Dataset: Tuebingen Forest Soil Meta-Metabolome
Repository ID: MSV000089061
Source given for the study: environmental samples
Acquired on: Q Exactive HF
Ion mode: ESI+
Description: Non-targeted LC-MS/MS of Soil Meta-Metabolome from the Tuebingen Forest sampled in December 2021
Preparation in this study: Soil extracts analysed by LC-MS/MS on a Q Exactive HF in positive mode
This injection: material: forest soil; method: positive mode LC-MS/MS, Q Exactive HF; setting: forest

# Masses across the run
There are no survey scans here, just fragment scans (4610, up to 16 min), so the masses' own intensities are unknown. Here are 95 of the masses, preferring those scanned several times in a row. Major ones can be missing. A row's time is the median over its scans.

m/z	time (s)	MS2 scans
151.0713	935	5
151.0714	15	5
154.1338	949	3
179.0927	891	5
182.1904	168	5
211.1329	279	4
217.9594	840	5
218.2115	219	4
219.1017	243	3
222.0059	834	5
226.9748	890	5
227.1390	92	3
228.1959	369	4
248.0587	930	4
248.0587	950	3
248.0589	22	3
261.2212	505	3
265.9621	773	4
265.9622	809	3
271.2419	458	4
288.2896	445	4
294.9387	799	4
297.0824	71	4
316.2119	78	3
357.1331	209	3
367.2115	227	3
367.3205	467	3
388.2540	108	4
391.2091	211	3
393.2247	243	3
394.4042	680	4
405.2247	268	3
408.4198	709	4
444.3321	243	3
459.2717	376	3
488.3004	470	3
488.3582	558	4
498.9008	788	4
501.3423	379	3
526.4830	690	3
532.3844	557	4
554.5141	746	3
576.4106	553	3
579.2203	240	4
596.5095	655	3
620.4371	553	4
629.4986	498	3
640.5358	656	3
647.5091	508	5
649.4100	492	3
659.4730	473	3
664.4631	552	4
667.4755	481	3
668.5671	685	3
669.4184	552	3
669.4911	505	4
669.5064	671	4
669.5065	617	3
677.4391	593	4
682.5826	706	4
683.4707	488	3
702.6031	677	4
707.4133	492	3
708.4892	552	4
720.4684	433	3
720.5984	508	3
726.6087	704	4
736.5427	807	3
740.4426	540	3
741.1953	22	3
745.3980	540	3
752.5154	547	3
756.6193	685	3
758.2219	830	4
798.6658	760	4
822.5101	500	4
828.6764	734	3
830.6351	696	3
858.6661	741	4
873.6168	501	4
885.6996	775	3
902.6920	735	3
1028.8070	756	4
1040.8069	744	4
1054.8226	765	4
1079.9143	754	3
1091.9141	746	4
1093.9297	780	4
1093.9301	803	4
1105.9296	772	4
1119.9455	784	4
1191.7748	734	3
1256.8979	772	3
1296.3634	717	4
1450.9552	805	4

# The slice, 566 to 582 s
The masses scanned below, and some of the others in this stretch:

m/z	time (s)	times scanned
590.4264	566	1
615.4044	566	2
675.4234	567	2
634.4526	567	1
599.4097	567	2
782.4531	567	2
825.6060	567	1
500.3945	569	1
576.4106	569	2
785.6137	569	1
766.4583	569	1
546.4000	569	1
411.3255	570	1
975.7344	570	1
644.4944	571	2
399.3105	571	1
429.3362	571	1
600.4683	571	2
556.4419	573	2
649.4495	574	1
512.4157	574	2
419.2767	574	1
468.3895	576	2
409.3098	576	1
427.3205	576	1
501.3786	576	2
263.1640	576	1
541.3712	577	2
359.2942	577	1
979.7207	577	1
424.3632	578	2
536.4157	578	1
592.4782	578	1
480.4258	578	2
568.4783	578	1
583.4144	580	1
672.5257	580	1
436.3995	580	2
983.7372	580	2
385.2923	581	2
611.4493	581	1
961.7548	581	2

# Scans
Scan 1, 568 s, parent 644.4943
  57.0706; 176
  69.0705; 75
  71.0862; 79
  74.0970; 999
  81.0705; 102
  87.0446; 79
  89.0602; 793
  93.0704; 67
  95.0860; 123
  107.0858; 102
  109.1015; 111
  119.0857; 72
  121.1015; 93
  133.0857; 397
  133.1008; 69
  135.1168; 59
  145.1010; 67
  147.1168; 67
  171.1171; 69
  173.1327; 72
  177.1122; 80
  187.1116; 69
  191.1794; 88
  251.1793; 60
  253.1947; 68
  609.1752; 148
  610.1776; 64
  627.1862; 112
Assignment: Ion formula probably C32H70NO11+. (p = 0.75).
Peak assignments:
- 57.0706 C4H9+
- 69.0705 C5H9+
- 71.0862 C5H11+
- 81.0705 C6H9+
- 87.0446 C4H7O2+
- 89.0602 C4H9O2+
- 93.0704 C7H9+
- 95.0860 C7H11+
- 107.0858 C8H11+
- 109.1015 C8H13+
- 119.0857 C9H11+
- 171.1171 C13H15+
- 173.1327 C13H17+
- 177.1122 C8H17O4+
- 187.1116 C13H15O+
- 191.1794 C14H23+
- 251.1793 C19H23+
- 253.1947 C19H25+

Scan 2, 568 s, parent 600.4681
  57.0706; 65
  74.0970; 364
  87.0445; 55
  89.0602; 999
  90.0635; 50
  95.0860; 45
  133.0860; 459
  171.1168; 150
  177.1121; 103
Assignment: Composition C30H66NO10+; not identified further. (p = 0.99). Likely class: Organooxygen compounds.
Peak assignments:
- 57.0706 C4H9+
- 87.0445 C4H7O2+
- 89.0602 C4H9O2+
- 95.0860 C7H11+
- 171.1168 C13H15+
- 177.1121 C8H17O4+

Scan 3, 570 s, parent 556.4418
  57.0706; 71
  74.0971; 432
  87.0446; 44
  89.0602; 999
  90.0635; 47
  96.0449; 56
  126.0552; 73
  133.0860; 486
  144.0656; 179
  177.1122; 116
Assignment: Composition C28H62NO9+; not identified further. (p = 1.00). Likely class: Organooxygen compounds.
Peak assignments:
- 57.0706 C4H9+
- 87.0446 C4H7O2+
- 89.0602 C4H9O2+
- 177.1122 C8H17O4+

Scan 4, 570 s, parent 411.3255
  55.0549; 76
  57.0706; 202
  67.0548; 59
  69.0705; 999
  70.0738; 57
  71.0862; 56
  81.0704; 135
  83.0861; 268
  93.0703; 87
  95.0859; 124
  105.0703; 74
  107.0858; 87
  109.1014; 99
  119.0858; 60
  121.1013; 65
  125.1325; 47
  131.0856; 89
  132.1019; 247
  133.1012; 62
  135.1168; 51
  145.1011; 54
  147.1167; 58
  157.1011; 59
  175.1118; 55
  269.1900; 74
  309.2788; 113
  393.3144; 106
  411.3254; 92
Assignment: Composition C28H43O2+; not identified further. (p = 1.00). Likely class: Steroids and steroid derivatives.
Peak assignments:
- 55.0549 C4H7+
- 57.0706 C4H9+
- 67.0548 C5H7+
- 69.0705 C5H9+
- 71.0862 C5H11+
- 81.0704 C6H9+
- 83.0861 C6H11+
- 93.0703 C7H9+
- 95.0859 C7H11+
- 105.0703 C8H9+
- 107.0858 C8H11+
- 109.1014 C8H13+
- 119.0858 C9H11+
- 125.1325 C9H17+
- 131.0856 C10H11+
- 157.1011 C12H13+
- 175.1118 C12H15O+
- 269.1900 C19H25O+
- 309.2788 C20H37O2+
- 411.3254 C28H43O2+ precursor

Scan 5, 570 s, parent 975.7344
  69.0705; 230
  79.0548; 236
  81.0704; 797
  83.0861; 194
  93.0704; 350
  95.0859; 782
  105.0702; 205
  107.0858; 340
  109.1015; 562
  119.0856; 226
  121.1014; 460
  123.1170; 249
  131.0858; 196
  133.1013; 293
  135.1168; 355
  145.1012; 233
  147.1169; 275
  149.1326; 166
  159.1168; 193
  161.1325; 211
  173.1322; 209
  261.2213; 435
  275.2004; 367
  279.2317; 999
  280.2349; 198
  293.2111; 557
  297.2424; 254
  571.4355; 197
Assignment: Fragments with one fitting formula: 173.1322 C13H17+, 161.1325 C12H17+, 149.1326 C11H17+, 131.0858 C10H11+, 119.0856 C9H11+, 109.1015 C8H13+, 107.0858 C8H11+, 105.0702 C8H9+, 95.0859 C7H11+, 93.0704 C7H9+, 83.0861 C6H11+, 81.0704 C6H9+.

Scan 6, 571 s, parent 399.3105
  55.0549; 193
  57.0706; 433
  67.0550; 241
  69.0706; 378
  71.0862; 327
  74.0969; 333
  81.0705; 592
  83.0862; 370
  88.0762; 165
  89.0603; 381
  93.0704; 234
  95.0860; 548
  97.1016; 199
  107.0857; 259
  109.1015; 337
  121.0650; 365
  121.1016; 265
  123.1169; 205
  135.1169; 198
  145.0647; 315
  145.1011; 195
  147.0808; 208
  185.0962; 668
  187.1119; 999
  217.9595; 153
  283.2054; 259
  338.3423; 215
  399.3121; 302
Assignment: Likely formula C23H42O5 ([M+H]+, ion C23H43O5+). A better scan would help confirm this. (p = 0.90).
Peak assignments:
- 55.0549 C4H7+
- 57.0706 C4H9+
- 67.0550 C5H7+
- 69.0706 C5H9+
- 71.0862 C5H11+
- 81.0705 C6H9+
- 83.0862 C6H11+
- 93.0704 C7H9+
- 95.0860 C7H11+
- 97.1016 C7H13+
- 107.0857 C8H11+
- 109.1015 C8H13+
- 121.0650 C8H9O+
- 145.0647 C10H9O+
- 147.0808 C10H11O+
- 185.0962 C13H13O+
- 187.1119 C13H15O+
- 283.2054 C20H27O+
- 399.3121 C23H43O5+ precursor

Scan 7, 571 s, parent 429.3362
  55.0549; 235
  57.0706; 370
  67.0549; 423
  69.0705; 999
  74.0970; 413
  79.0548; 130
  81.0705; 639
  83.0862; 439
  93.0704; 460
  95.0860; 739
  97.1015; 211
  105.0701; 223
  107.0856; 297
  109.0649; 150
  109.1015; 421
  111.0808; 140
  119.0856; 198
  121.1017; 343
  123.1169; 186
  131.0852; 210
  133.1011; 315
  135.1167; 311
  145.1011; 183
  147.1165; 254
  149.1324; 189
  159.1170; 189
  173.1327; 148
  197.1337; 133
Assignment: [M+H]+ of C28H44O3, probably Ergosterol peroxide, CC(C)C(C)C=CC(C)C1CCC2C1(C)CCC1C23C=CC2(CC(O)CCC12C)OO3. A better scan would help confirm this. (p = 0.72).
Possible structures for C28H44O3 [M+H]+ (probability):
- Ergosterol peroxide, CC(C)C(C)C=CC(C)C1CCC2C1(C)CCC1C23C=CC2(CC(O)CCC12C)OO3, p=72%
- CC(C)C(C)C=CC(C)C1CCC2C(=CC3OOCC4=C3CC(O)CC4)CCCC21C, p=3%
- C=C1CCC(O)CC12OOC2C=C1CCCC2(C)C1CCC2C(C)C=CC(C)C(C)C, p=3%
- something else, p=22%
Peak assignments:
- 55.0549 C4H7+
- 57.0706 C4H9+
- 67.0549 C5H7+
- 69.0705 C5H9+
- 79.0548 C6H7+
- 81.0705 C6H9+
- 83.0862 C6H11+
- 93.0704 C7H9+
- 95.0860 C7H11+
- 97.1015 C7H13+
- 105.0701 C8H9+
- 107.0856 C8H11+
- 109.0649 C7H9O+
- 109.1015 C8H13+
- 111.0808 C7H11O+
- 119.0856 C9H11+
- 131.0852 C10H11+
- 149.1324 C11H17+
- 173.1327 C13H17+
- 197.1337 C15H17+

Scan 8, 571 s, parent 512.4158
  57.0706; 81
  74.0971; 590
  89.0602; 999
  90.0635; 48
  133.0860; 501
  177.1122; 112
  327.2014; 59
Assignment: Ion formula probably C26H58NO8+. (p = 0.89).
Peak assignments:
- 57.0706 C4H9+
- 89.0602 C4H9O2+
- 177.1122 C8H17O4+
- 327.2014 C14H31O8+

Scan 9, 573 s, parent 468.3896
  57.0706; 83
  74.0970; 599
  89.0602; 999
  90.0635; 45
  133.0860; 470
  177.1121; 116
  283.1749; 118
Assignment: Ion formula probably C24H54NO7+. (p = 0.77).
Peak assignments:
- 57.0706 C4H9+
- 283.1749 C12H27O7+

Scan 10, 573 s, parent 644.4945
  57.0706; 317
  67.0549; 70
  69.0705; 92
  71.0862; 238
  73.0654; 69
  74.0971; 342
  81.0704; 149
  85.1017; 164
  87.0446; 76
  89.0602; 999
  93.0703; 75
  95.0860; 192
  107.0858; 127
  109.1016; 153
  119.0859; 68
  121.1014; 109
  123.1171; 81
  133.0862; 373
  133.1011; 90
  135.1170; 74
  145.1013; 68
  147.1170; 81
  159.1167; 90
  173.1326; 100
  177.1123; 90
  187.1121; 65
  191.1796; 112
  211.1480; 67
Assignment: Ion formula probably C32H70NO11+. (p = 0.75).
Peak assignments:
- 57.0706 C4H9+
- 67.0549 C5H7+
- 69.0705 C5H9+
- 71.0862 C5H11+
- 73.0654 C4H9O+
- 81.0704 C6H9+
- 85.1017 C6H13+
- 87.0446 C4H7O2+
- 89.0602 C4H9O2+
- 93.0703 C7H9+
- 95.0860 C7H11+
- 107.0858 C8H11+
- 109.1016 C8H13+
- 119.0859 C9H11+
- 173.1326 C13H17+
- 177.1123 C8H17O4+
- 187.1121 C13H15O+
- 191.1796 C14H23+
- 211.1480 C16H19+

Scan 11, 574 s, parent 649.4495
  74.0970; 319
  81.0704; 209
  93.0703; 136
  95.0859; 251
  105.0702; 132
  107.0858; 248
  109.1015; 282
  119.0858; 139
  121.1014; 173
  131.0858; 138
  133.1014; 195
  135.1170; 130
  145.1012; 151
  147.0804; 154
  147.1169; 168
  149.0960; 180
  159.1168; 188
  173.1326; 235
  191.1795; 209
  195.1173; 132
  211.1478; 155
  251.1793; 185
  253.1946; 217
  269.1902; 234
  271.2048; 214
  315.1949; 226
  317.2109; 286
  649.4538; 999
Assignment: Ion formula probably C32H66NaO11+. Another ion of the same compound would help confirm this. (p = 0.74).
Peak assignments:
- 81.0704 C6H9+
- 93.0703 C7H9+
- 95.0859 C7H11+
- 105.0702 C8H9+
- 107.0858 C8H11+
- 109.1015 C8H13+
- 119.0858 C9H11+
- 131.0858 C10H11+
- 147.0804 C10H11O+
- 149.0960 C10H13O+
- 173.1326 C13H17+
- 191.1795 C14H23+
- 195.1173 C15H15+
- 211.1478 C16H19+
- 251.1793 C19H23+
- 253.1946 C19H25+
- 269.1902 C19H25O+
- 315.1949 C20H27O3+
- 317.2109 C20H29O3+
- 649.4538 C32H66NaO11+ precursor

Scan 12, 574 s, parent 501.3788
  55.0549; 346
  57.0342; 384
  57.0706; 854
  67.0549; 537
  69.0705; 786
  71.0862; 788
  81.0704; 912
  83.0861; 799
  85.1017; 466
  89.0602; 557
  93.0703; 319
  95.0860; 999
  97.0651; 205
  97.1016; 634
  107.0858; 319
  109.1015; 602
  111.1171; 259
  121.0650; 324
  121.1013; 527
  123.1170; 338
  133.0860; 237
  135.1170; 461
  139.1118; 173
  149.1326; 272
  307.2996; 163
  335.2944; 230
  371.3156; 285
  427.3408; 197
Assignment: Fragments with one fitting formula: 149.1326 C11H17+, 139.1118 C9H15O+, 121.0650 C8H9O+, 111.1171 C8H15+, 109.1015 C8H13+, 107.0858 C8H11+, 97.1016 C7H13+, 97.0651 C6H9O+, 95.0860 C7H11+, 93.0703 C7H9+, 89.0602 C4H9O2+, 85.1017 C6H13+, 83.0861 C6H11+, 81.0704 C6H9+.

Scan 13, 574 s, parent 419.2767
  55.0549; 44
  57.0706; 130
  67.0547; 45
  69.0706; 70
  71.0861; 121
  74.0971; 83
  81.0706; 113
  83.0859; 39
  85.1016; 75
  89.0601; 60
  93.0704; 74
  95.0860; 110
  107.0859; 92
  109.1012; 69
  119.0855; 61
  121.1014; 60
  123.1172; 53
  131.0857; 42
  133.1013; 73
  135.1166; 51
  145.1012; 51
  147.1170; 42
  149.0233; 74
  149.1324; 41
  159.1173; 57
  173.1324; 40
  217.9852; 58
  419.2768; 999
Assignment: Ion formula probably C23H40NaO5+. Another ion of the same compound would help confirm this. (p = 0.66).
Peak assignments:
- 55.0549 C4H7+
- 57.0706 C4H9+
- 67.0547 C5H7+
- 69.0706 C5H9+
- 71.0861 C5H11+
- 81.0706 C6H9+
- 83.0859 C6H11+
- 85.1016 C6H13+
- 93.0704 C7H9+
- 95.0860 C7H11+
- 107.0859 C8H11+
- 109.1012 C8H13+
- 119.0855 C9H11+
- 131.0857 C10H11+
- 149.0233 C8H5O3+
- 149.1324 C11H17+
- 173.1324 C13H17+
- 419.2768 C23H40NaO5+ precursor

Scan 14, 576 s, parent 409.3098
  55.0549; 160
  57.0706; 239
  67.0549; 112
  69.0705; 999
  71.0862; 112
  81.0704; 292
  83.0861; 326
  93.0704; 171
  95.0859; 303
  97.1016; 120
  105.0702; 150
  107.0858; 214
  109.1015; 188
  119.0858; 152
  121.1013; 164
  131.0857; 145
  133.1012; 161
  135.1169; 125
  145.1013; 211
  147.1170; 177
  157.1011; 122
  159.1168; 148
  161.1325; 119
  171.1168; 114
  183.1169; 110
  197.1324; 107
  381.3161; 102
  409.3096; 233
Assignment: Composition C28H41O2+; not identified further. (p = 1.00).
Peak assignments:
- 55.0549 C4H7+
- 57.0706 C4H9+
- 67.0549 C5H7+
- 69.0705 C5H9+
- 71.0862 C5H11+
- 81.0704 C6H9+
- 83.0861 C6H11+
- 93.0704 C7H9+
- 95.0859 C7H11+
- 97.1016 C7H13+
- 105.0702 C8H9+
- 107.0858 C8H11+
- 109.1015 C8H13+
- 119.0858 C9H11+
- 131.0857 C10H11+
- 157.1011 C12H13+
- 161.1325 C12H17+
- 171.1168 C13H15+
- 183.1169 C14H15+
- 197.1324 C15H17+
- 381.3161 C27H41O+
- 409.3096 C28H41O2+ precursor

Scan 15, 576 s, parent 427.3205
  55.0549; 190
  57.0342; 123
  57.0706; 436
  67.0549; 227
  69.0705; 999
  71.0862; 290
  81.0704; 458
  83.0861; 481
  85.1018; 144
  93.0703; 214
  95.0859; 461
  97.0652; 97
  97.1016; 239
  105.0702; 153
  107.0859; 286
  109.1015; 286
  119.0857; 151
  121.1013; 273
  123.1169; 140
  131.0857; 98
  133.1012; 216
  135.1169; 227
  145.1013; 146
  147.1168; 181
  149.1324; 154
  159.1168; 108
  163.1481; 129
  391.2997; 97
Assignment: Composition C28H43O3+; not identified further. (p = 1.00). Likely class: Steroids and steroid derivatives.
Peak assignments:
- 55.0549 C4H7+
- 57.0342 C3H5O+
- 57.0706 C4H9+
- 67.0549 C5H7+
- 69.0705 C5H9+
- 71.0862 C5H11+
- 81.0704 C6H9+
- 83.0861 C6H11+
- 85.1018 C6H13+
- 93.0703 C7H9+
- 95.0859 C7H11+
- 97.0652 C6H9O+
- 97.1016 C7H13+
- 105.0702 C8H9+
- 107.0859 C8H11+
- 109.1015 C8H13+
- 119.0857 C9H11+
- 131.0857 C10H11+
- 149.1324 C11H17+
- 163.1481 C12H19+
- 391.2997 C28H39O+

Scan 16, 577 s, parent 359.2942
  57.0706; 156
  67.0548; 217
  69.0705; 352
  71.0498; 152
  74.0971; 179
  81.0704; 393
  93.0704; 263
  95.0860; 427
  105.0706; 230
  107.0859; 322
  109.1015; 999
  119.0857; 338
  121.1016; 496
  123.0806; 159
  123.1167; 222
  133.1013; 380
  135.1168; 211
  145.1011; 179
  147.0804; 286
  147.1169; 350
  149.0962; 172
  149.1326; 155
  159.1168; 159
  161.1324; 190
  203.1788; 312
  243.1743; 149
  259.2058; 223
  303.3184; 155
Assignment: Composition C24H39O2+; not identified further. (p = 1.00).
Peak assignments:
- 57.0706 C4H9+
- 67.0548 C5H7+
- 69.0705 C5H9+
- 71.0498 C4H7O+
- 81.0704 C6H9+
- 93.0704 C7H9+
- 95.0860 C7H11+
- 105.0706 C8H9+
- 107.0859 C8H11+
- 109.1015 C8H13+
- 119.0857 C9H11+
- 123.0806 C8H11O+
- 147.0804 C10H11O+
- 149.0962 C10H13O+
- 149.1326 C11H17+
- 161.1324 C12H17+
- 203.1788 C15H23+
- 243.1743 C17H23O+
- 259.2058 C18H27O+

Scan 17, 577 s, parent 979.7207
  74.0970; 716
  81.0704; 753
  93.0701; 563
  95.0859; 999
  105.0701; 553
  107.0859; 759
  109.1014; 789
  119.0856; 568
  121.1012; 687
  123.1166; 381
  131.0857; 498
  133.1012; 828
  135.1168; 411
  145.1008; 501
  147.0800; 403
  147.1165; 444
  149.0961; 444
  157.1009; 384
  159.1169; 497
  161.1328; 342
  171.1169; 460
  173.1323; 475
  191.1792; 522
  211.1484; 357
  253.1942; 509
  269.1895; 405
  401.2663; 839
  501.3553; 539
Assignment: Fragments with one fitting formula: 173.1323 C13H17+, 171.1169 C13H15+, 161.1328 C12H17+, 149.0961 C10H13O+, 131.0857 C10H11+, 119.0856 C9H11+, 109.1014 C8H13+, 107.0859 C8H11+, 105.0701 C8H9+, 95.0859 C7H11+, 93.0701 C7H9+, 81.0704 C6H9+, 74.0970 C4H12N+.

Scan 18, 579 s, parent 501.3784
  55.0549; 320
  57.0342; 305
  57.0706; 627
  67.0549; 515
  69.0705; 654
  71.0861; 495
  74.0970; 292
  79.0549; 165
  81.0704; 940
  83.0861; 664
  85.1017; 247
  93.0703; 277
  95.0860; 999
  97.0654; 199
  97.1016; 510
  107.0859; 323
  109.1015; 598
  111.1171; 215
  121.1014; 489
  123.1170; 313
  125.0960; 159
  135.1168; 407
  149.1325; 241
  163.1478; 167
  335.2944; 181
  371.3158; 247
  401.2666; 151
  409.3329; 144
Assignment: Fragments with one fitting formula: 149.1325 C11H17+, 125.0960 C8H13O+, 111.1171 C8H15+, 109.1015 C8H13+, 107.0859 C8H11+, 97.1016 C7H13+, 97.0654 C6H9O+, 95.0860 C7H11+, 93.0703 C7H9+, 85.1017 C6H13+, 83.0861 C6H11+, 81.0704 C6H9+.

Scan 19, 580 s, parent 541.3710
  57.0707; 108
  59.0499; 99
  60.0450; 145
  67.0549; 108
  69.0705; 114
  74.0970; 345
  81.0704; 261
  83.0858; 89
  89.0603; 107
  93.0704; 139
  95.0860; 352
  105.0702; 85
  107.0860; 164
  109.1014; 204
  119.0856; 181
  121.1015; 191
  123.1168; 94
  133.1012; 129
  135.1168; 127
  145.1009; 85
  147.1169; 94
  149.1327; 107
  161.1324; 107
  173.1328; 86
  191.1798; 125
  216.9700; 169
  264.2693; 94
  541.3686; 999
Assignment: Likely formula C28H54O8 ([M+Na]+, ion C28H54NaO8+). Another ion of the same compound would help confirm this. (p = 0.91).
Peak assignments:
- 57.0707 C4H9+
- 59.0499 C3H7O+
- 67.0549 C5H7+
- 69.0705 C5H9+
- 81.0704 C6H9+
- 83.0858 C6H11+
- 93.0704 C7H9+
- 95.0860 C7H11+
- 105.0702 C8H9+
- 107.0860 C8H11+
- 109.1014 C8H13+
- 119.0856 C9H11+
- 149.1327 C11H17+
- 161.1324 C12H17+
- 173.1328 C13H17+
- 191.1798 C14H23+
- 541.3686 C28H54NaO8+ precursor

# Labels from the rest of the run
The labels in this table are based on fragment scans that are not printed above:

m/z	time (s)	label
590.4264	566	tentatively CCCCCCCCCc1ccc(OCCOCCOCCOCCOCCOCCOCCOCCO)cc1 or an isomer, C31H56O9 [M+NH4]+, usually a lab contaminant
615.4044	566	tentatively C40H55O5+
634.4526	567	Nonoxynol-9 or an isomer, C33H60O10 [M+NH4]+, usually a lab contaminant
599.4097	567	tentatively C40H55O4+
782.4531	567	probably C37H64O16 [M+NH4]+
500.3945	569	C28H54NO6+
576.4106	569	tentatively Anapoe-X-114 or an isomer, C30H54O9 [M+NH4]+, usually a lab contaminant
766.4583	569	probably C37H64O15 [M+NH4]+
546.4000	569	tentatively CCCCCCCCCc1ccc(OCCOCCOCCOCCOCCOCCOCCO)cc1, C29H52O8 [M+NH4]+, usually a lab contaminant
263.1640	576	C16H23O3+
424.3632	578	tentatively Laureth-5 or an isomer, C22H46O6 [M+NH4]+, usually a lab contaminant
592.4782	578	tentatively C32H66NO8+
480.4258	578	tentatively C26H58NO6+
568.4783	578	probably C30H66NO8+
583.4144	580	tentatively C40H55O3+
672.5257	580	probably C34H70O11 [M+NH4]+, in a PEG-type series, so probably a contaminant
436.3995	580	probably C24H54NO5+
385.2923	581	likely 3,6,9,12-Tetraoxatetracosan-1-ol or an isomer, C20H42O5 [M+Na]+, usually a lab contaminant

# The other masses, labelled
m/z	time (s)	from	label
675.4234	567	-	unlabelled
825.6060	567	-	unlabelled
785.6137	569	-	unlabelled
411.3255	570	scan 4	C28H43O2+
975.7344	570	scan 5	unlabelled
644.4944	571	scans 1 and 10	tentatively C32H70NO11+, in a PEG-type series, so probably a contaminant
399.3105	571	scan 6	probably C23H42O5 [M+H]+
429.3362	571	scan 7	likely Ergosterol peroxide, C28H44O3 [M+H]+
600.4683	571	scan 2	C30H66NO10+, in a PEG-type series, so probably a contaminant
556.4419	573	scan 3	C28H62NO9+, in a PEG-type series, so probably a contaminant
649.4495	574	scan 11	tentatively C32H66NaO11+
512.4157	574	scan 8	tentatively C26H58NO8+, in a PEG-type series, so probably a contaminant
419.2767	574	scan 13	tentatively C23H40NaO5+
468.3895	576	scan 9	tentatively C24H54NO7+, in a PEG-type series, so probably a contaminant
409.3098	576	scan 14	C28H41O2+
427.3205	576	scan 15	C28H43O3+
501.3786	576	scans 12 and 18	unlabelled
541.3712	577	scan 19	probably C28H54O8 [M+Na]+
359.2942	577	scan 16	C24H39O2+
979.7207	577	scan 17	unlabelled
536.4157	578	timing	probably [M+NH4]+ of the molecule that gives 541.3712 (C28H54O8)
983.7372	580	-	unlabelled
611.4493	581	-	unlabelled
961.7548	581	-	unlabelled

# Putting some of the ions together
- At 577 s, 2 masses probably come from one molecule, C28H54O8: 541.3712 [M+Na]+ and 536.4157 [M+NH4]+.